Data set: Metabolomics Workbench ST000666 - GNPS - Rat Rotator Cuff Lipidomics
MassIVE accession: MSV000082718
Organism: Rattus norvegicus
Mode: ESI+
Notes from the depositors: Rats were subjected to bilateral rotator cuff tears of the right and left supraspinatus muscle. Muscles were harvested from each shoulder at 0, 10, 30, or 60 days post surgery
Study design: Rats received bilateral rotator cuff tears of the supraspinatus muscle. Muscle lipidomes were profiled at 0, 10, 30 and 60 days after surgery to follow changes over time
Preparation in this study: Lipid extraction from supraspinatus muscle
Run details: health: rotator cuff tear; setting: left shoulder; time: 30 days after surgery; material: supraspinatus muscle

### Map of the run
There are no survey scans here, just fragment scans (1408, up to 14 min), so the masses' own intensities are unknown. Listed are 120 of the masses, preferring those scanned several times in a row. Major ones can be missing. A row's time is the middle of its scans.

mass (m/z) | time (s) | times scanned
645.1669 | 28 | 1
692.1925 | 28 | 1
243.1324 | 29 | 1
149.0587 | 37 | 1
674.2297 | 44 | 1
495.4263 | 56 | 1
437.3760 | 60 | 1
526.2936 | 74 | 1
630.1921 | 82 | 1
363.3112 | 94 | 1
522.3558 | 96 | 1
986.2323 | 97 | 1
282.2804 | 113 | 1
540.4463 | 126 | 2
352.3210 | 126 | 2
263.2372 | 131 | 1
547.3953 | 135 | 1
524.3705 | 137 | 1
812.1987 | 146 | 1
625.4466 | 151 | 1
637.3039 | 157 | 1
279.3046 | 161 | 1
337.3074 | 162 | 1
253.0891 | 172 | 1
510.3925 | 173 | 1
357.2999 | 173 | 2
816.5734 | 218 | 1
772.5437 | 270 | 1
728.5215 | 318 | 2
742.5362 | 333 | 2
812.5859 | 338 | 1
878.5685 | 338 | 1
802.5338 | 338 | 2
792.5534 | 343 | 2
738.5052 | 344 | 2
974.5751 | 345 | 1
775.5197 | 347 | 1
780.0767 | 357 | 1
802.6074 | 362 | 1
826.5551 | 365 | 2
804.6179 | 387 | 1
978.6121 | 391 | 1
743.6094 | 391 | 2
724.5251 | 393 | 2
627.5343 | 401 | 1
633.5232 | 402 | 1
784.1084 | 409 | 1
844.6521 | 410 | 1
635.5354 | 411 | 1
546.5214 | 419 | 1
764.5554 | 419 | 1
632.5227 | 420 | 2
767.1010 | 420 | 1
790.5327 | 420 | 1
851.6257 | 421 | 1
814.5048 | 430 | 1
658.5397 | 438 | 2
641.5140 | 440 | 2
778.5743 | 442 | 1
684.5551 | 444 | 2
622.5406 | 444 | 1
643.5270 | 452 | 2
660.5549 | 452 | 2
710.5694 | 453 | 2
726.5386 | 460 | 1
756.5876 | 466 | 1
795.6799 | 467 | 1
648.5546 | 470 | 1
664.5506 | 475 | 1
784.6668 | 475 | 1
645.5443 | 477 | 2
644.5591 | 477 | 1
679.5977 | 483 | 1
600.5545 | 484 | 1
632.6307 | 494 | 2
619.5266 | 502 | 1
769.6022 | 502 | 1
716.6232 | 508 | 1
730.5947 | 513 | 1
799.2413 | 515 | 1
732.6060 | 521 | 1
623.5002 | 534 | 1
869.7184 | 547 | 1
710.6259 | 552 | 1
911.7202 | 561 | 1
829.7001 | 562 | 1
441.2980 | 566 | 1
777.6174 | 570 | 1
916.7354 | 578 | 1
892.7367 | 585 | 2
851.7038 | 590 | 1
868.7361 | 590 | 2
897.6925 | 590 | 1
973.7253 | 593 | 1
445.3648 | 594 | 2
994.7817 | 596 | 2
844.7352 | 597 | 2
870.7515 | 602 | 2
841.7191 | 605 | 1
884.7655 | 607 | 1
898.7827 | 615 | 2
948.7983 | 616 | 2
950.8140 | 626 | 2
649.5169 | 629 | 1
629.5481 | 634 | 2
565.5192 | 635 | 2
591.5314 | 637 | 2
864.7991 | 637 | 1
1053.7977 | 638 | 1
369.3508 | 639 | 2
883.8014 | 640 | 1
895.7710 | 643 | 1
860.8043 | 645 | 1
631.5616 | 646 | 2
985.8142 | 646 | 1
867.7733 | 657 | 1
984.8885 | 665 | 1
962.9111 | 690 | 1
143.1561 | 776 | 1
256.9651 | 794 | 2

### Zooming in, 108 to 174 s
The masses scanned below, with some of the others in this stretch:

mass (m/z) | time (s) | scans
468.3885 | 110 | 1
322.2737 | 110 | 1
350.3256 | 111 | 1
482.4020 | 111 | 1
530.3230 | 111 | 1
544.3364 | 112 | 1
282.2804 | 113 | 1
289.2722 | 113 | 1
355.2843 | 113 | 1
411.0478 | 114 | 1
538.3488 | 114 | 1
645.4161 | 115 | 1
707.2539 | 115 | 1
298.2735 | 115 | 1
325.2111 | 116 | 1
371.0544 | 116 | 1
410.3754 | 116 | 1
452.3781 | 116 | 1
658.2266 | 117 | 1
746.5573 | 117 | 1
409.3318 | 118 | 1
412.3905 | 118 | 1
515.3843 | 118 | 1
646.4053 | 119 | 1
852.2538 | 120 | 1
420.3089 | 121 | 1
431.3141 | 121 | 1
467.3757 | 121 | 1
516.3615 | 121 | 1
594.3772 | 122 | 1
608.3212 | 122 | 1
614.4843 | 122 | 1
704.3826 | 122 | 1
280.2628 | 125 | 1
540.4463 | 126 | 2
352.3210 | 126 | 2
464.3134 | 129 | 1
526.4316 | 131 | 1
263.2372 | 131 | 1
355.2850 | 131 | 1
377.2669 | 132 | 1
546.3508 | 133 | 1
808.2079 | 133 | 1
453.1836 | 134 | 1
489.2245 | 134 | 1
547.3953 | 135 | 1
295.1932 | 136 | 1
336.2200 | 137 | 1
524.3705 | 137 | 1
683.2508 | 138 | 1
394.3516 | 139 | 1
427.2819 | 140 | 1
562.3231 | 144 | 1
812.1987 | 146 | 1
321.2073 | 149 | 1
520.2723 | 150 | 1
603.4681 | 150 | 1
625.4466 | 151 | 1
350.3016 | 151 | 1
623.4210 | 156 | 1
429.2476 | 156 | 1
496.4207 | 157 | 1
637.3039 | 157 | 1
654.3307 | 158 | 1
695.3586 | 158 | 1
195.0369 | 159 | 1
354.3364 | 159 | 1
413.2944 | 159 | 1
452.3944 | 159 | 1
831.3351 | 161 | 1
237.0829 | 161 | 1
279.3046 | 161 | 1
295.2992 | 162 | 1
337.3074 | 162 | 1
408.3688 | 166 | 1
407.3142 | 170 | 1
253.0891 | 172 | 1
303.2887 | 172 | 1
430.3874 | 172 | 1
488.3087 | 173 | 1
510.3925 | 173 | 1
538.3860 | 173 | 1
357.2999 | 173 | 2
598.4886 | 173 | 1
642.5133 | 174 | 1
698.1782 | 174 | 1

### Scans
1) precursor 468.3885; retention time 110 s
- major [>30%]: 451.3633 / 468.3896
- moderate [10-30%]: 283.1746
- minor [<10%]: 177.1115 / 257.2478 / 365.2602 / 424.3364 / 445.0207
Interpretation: Tentatively Hexaethylene glycol monododecyl ether, CCCCCCCCCCCCOCCOCCOCCOCCOCCOCCO or a related isomer (C24H50O7, [M+NH4]+).
Assigned peaks:
468.3896 C24H54NO7+ (precursor)
451.3633 C24H51O7+ loss of NH3
283.1746 C12H27O7+
257.2478 C16H33O2+

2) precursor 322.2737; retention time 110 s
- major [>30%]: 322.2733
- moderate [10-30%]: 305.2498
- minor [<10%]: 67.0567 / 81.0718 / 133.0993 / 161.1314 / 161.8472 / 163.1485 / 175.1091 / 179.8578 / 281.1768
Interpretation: Ion formula C20H36NO2+; adduct and structure open.

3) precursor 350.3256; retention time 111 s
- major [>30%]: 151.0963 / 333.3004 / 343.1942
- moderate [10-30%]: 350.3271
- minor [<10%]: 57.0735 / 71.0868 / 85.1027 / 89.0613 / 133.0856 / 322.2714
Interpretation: Best ion formula, uncertain: C19H44NO4+.
Assigned peaks:
350.3271 C19H44NO4+ (precursor)
333.3004 C19H41O4+ loss of NH3
151.0963 C6H15O4+
Ranked candidates for C19H40O4 [M+NH4]+:
0.17 2-[2-(2-tridecoxyethoxy)ethoxy]ethanol, CCCCCCCCCCCCCOCCOCCOCCO
0.05 2-[2-[2-(11-methyldodecoxy)ethoxy]ethoxy]ethanol, CC(C)CCCCCCCCCCOCCOCCOCCO
0.78 not listed

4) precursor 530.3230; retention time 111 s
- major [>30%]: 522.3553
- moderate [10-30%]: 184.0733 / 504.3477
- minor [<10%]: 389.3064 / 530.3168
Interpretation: Best ion formula, uncertain: C27H49NO7P+. A better scan would help confirm this. Much of the strong signal is not assigned to this ion.

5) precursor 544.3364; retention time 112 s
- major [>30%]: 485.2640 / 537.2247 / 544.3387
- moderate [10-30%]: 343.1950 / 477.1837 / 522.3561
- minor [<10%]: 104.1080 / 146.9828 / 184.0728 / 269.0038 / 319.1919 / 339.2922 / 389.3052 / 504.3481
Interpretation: Ion C26H52NNaO7P+, likely [M+Na]+ of C26H52NO7P; structure open.

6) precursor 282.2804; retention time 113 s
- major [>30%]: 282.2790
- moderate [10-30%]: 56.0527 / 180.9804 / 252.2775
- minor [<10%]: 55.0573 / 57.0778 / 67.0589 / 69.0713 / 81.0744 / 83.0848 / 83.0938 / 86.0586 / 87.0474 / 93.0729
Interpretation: Best ion formula, uncertain: C18H36NO+. A better scan would help confirm this.

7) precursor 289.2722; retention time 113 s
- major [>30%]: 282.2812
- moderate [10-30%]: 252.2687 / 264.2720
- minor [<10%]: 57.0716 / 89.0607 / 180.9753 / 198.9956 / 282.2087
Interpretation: Best ion formula, uncertain: C17H37O3+. A better scan would help confirm this. Much of the strong signal is not assigned to this ion.

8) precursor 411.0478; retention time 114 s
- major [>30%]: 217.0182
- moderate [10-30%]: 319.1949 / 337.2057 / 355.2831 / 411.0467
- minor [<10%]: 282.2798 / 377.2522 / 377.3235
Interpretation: Formula candidates: C16H15N2O9S+ 0.15. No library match.

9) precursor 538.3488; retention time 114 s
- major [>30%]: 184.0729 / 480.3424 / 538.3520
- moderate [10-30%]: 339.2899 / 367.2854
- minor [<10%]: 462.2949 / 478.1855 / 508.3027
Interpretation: Tentatively the lipid PC 18:0 (C26H52NO8P, [M+H]+). A better scan would help confirm this.
Assigned peaks:
538.3520 C26H53NO8P+ (precursor)
480.3424 C24H51NO6P+ loss of C2H2O2
367.2854 C22H39O4+
339.2899 C21H39O3+
184.0729 C5H15NO4P+

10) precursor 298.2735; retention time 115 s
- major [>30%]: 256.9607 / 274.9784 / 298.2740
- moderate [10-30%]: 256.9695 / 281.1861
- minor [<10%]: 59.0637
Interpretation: Ion formula C18H36NO2+; adduct and structure open. Much of the strong signal is not assigned to this ion.

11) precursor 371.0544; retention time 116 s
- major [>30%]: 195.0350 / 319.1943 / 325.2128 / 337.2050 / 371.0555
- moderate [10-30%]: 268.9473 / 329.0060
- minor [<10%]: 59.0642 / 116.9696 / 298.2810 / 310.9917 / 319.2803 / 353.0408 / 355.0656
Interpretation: Likely metal adduct ion. A better scan would help confirm this.

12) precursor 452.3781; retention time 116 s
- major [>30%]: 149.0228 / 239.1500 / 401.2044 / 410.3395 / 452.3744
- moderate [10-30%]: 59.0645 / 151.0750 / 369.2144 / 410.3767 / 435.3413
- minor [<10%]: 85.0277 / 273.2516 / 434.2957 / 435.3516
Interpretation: Precursor loses NH3 to 435.3516. Formula: undetermined. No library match.

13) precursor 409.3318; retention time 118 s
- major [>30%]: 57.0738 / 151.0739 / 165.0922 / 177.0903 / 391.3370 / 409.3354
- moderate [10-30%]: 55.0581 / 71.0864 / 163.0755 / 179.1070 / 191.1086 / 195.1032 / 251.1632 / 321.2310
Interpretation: Small ions: 165.0922 C10H13O2+, 71.0864 C5H11+. Formula: undetermined. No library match.

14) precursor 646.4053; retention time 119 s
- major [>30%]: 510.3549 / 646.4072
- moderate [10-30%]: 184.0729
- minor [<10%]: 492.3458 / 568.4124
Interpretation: Tentatively the lipid PS O-27:3 (C33H60NO9P, [M+H]+). A better scan would help confirm this.
Assigned peaks:
646.4072 C33H61NO9P+ (precursor)
568.4124 C32H59NO5P+ loss of CH2O4
510.3549 C25H53NO7P+
184.0729 C5H15NO4P+

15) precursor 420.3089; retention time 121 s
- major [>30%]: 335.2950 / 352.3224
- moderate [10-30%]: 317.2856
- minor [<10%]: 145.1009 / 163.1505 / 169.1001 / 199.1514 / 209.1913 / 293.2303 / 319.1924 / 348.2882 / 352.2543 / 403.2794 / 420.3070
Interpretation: Best ion formula, uncertain: C25H42NO4+.
Assigned peaks:
420.3070 C25H42NO4+ (precursor)
348.2882 C22H38NO2+ loss of C3H4O2
335.2950 C22H39O2+ loss of C3H3NO2
319.1924 C19H27O4+
317.2856 C22H37O+
209.1913 C14H25O+
145.1009 C11H13+

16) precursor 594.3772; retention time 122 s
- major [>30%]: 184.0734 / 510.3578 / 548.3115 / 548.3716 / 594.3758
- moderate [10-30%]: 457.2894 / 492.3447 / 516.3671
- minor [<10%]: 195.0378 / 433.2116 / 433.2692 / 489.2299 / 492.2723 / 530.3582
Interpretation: Tentatively the lipid PC 21:1;O (C29H56NO9P, [M+H]+).
Assigned peaks:
594.3758 C29H57NO9P+ (precursor)
548.3716 C28H55NO7P+ loss of CH2O2
548.3115 C27H49O9P+•
510.3578 C25H53NO7P+ loss of C4H4O2
492.3447 C25H51NO6P+
492.2723 C23H43NO8P+
433.2692 C22H42O6P+
184.0734 C5H15NO4P+

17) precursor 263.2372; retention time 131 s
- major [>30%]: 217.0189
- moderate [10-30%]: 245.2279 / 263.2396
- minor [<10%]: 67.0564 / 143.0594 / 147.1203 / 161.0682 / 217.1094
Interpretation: Best ion formula, uncertain: C18H31O+. A better scan would help confirm this. Much of the strong signal is not assigned to this ion.

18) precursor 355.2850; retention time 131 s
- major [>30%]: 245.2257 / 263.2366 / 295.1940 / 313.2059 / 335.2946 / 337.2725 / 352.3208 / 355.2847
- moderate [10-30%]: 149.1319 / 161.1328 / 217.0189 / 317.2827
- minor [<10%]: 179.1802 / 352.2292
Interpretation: Best ion formula, uncertain: C21H39O4+. Much of the strong signal is not assigned to this ion.

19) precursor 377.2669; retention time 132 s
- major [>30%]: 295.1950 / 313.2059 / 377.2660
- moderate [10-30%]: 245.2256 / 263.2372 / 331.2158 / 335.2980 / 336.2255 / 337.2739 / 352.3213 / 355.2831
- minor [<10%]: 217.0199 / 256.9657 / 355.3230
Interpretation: Best ion formula, uncertain: C21H38NaO4+. This ion alone may not settle the call. Much of the strong signal is not assigned to this ion.

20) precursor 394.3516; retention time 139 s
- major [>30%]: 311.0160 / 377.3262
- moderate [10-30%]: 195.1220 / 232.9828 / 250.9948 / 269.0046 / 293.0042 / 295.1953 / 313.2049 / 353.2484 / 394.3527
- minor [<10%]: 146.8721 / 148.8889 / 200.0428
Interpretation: Precursor loses NH3 to 377.3262. Formula: undetermined. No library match.

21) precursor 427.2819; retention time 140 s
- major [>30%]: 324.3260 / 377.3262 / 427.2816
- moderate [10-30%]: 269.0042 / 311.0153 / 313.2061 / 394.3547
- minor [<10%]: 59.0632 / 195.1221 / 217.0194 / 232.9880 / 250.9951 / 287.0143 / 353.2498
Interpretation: Best ion formula, uncertain: C25H40NaO4+. This ion alone may not settle the call. Much of the strong signal is not assigned to this ion.

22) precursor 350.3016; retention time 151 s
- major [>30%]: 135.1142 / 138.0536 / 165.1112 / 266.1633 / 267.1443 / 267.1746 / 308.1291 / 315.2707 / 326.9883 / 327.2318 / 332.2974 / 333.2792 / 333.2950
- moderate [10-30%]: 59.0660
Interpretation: Formula: undetermined. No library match.

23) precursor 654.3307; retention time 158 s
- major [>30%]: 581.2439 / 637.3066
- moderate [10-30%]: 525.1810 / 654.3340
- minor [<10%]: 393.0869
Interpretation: [M+NH4]+ of C33H50O8P2; best candidate, uncertain: CC(C)(C)c1ccc(OP2(=O)OCC3(CO2)COP(=O)(Oc2ccc(C(C)(C)C)cc2C(C)(C)C)OC3)c(C(C)(C)C)c1.
Assigned peaks:
654.3340 C33H54NO8P2+ (precursor)
637.3066 C33H51O8P2+ loss of NH3
581.2439 C29H43O8P2+ loss of C4H11N
525.1810 C25H35O8P2+
Ranked candidates for C33H50O8P2 [M+NH4]+:
0.63 CC(C)(C)c1ccc(OP2(=O)OCC3(CO2)COP(=O)(Oc2ccc(C(C)(C)C)cc2C(C)(C)C)OC3)c(C(C)(C)C)c1
0.37 not listed

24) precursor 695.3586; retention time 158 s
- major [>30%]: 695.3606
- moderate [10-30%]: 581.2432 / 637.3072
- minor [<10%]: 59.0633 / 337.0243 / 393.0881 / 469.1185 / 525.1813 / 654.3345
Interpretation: Best ion formula, uncertain: C35H57N2O8P2+. This ion alone may not settle the call.
Assigned peaks:
695.3606 C35H57N2O8P2+ (precursor)
654.3345 C33H54NO8P2+ loss of C2H3N
637.3072 C33H51O8P2+ loss of C2H6N2
581.2432 C29H43O8P2+
525.1813 C25H35O8P2+
393.0881 C15H23O8P2+

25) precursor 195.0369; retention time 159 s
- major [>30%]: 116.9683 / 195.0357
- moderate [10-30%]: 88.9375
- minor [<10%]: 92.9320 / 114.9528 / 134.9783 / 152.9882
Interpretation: Likely inorganic or metal-containing ion.

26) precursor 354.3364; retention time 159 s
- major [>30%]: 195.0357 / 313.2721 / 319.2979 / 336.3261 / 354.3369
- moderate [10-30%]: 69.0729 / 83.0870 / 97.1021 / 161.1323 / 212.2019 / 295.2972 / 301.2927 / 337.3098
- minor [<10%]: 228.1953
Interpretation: Ion formula C22H44NO2+; adduct and structure open. A better scan would help confirm this.
Assigned peaks:
354.3369 C22H44NO2+ (precursor)
337.3098 C22H41O2+ loss of NH3
336.3261 C22H42NO+ loss of H2O
319.2979 C22H39O+ loss of H2O + NH3
228.1953 C13H26NO2+
212.2019 C13H26NO+
161.1323 C12H17+
97.1021 C7H13+

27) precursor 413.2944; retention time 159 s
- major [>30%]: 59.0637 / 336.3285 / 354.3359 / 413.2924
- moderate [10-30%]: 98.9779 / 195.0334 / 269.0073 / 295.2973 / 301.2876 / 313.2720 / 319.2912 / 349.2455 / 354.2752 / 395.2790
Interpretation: Formula: undetermined. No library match.

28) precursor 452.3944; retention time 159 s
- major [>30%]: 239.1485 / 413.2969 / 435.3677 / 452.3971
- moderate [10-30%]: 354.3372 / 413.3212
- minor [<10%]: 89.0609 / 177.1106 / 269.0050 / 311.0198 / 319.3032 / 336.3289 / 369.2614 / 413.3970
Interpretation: Tentatively CCCCCCCCCCCCCCOCCOCCOCCOCCOCCO or a related isomer (C24H50O6, [M+NH4]+). A better scan would help confirm this.
Assigned peaks:
452.3971 C24H54NO6+ (precursor)
435.3677 C24H51O6+ loss of NH3
354.3372 C22H44NO2+
239.1485 C10H23O6+

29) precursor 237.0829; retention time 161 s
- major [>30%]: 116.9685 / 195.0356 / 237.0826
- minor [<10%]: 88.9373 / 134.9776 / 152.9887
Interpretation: Likely inorganic or metal-containing ion.

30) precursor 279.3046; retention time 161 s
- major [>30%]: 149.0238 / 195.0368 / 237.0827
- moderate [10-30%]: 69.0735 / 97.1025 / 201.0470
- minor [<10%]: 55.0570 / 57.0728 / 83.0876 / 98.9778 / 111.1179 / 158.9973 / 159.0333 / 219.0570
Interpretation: Ion formula C20H39+; adduct and structure open. A better scan would help confirm this. Much of the strong signal is not assigned to this ion.

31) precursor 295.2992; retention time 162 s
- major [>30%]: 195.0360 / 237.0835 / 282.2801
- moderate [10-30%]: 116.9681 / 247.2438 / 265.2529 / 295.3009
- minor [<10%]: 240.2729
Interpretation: Best ion formula, uncertain: C20H39O+. Possibly formed in the source. Much of the strong signal is not assigned to this ion.

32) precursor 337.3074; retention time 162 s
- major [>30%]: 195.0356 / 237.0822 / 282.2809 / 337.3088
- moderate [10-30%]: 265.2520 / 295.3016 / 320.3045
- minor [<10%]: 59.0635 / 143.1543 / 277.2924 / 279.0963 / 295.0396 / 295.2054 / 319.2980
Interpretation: Best ion formula, uncertain: C22H41O2+. This ion alone may not settle the call. Much of the strong signal is not assigned to this ion.

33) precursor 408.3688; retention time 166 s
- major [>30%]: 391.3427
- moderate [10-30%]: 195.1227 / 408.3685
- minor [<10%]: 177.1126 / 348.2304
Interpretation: Tentatively 2-[2-[2-(2-tetradecoxyethoxy)ethoxy]ethoxy]ethanol, CCCCCCCCCCCCCCOCCOCCOCCOCCO or a related isomer (C22H46O5, [M+NH4]+).
Assigned peaks:
408.3685 C22H50NO5+ (precursor)
391.3427 C22H47O5+ loss of NH3
195.1227 C8H19O5+

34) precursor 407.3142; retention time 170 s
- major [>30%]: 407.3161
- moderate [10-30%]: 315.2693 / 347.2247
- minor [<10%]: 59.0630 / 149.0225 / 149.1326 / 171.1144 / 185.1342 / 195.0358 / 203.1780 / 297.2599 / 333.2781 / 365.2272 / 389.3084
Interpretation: Probably MG 22:4, C25H42O4, as [M+H]+.

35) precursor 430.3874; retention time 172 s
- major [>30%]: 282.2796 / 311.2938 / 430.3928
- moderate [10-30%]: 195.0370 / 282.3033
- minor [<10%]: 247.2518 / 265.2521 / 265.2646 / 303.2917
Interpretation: Best ion formula, uncertain: C25H52NO4+.
Assigned peaks:
430.3928 C25H52NO4+ (precursor)
311.2938 C20H39O2+
303.2917 C18H39O3+
282.2796 C18H36NO+

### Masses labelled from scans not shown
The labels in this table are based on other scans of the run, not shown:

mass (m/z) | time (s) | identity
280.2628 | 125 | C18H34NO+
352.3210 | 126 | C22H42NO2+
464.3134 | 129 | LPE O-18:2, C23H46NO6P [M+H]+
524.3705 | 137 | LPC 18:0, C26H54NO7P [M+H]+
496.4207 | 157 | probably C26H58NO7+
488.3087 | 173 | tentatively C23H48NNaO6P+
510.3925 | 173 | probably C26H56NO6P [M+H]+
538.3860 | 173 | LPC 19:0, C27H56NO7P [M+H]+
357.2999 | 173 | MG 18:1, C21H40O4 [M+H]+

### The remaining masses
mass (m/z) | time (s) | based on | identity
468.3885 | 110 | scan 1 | tentatively Hexaethylene glycol monododecyl ether or an isomer, C24H50O7 [M+NH4]+, usually a lab contaminant
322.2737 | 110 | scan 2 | probably C20H36NO2+
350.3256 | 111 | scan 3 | tentatively C19H44NO4+
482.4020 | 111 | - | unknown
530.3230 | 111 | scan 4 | tentatively C27H49NO7P+ (the spectrum may be mixed)
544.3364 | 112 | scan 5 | probably C26H52NO7P [M+Na]+
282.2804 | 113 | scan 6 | tentatively C18H36NO+
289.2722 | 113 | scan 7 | tentatively C17H37O3+ (the spectrum may be mixed)
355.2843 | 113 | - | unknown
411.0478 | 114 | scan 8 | unknown
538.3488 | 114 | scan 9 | tentatively PC 18:0, C26H52NO8P [M+H]+
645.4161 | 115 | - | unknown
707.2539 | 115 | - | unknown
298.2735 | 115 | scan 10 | probably C18H36NO2+ (the spectrum may be mixed)
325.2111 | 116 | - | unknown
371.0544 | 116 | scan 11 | probably a metal adduct ion
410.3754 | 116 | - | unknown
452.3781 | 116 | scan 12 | unknown
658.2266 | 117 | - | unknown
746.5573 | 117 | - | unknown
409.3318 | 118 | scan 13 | unknown
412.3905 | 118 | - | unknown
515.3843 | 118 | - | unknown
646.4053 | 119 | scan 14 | tentatively PS O-27:3, C33H60NO9P [M+H]+
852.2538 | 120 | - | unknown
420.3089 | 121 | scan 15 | tentatively C25H42NO4+
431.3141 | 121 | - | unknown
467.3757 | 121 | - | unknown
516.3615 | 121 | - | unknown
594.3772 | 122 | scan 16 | tentatively PC 21:1;O, C29H56NO9P [M+H]+
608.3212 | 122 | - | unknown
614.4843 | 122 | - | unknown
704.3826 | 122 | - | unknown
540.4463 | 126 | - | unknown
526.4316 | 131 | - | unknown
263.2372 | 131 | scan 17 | tentatively C18H31O+ (the spectrum may be mixed)
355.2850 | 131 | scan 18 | tentatively C21H39O4+ (the spectrum may be mixed)
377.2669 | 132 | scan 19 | tentatively C21H38NaO4+ (the spectrum may be mixed)
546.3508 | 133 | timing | probably [M+Na]+ of the molecule that gives 524.3705 (LPC 18:0)
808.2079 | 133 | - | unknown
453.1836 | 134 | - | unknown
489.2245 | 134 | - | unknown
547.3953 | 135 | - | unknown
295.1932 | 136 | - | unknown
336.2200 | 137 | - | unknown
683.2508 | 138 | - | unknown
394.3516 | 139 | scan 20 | unknown
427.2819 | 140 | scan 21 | tentatively C25H40NaO4+ (the spectrum may be mixed)
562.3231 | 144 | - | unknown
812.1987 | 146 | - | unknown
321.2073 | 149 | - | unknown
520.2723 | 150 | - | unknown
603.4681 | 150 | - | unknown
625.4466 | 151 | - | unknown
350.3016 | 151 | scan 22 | unknown
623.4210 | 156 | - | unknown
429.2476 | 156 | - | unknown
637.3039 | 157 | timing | probably [M+H]+ of the molecule that gives 654.3307 (C33H50O8P2), usually a lab contaminant
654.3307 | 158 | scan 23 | tentatively CC(C)(C)c1ccc(OP2(=O)OCC3(CO2)COP(=O)(Oc2ccc(C(C)(C)C)cc2C(C)(C)C)OC3)c(C(C)(C)C)c1, C33H50O8P2 [M+NH4]+, usually a lab contaminant
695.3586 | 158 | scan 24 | tentatively C35H57N2O8P2+
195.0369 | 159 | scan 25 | probably an inorganic or metal-containing ion
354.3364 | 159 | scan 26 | probably C22H44NO2+
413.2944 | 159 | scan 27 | unknown
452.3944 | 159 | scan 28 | tentatively CCCCCCCCCCCCCCOCCOCCOCCOCCOCCO or an isomer, C24H50O6 [M+NH4]+, usually a lab contaminant
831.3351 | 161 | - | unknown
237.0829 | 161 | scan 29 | probably an inorganic or metal-containing ion
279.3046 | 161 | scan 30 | probably C20H39+ (the spectrum may be mixed)
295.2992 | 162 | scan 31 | tentatively C20H39O+ (the spectrum may be mixed)
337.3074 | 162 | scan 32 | tentatively C22H41O2+ (the spectrum may be mixed)
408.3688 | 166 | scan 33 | tentatively 2-[2-[2-(2-tetradecoxyethoxy)ethoxy]ethoxy]ethanol or an isomer, C22H46O5 [M+NH4]+, usually a lab contaminant
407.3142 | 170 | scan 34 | likely MG 22:4, C25H42O4 [M+H]+
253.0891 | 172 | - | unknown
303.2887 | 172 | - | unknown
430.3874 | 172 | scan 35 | tentatively C25H52NO4+
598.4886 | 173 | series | probably an ethoxylated polymer, in a series with steps of C2H4O
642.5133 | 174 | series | probably an ethoxylated polymer, in a series with steps of C2H4O
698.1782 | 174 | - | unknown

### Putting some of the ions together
- At 137 s, 2 masses probably come from one molecule, LPC 18:0 (C26H54NO7P): 524.3705 [M+H]+ and 546.3508 [M+Na]+.
- At 158 s, 2 masses probably come from one molecule, tentatively CC(C)(C)c1ccc(OP2(=O)OCC3(CO2)COP(=O)(Oc2ccc(C(C)(C)C)cc2C(C)(C)C)OC3)c(C(C)(C)C)c1 (C33H50O8P2), usually a lab contaminant: 654.3307 [M+NH4]+ and 637.3039 [M+H]+.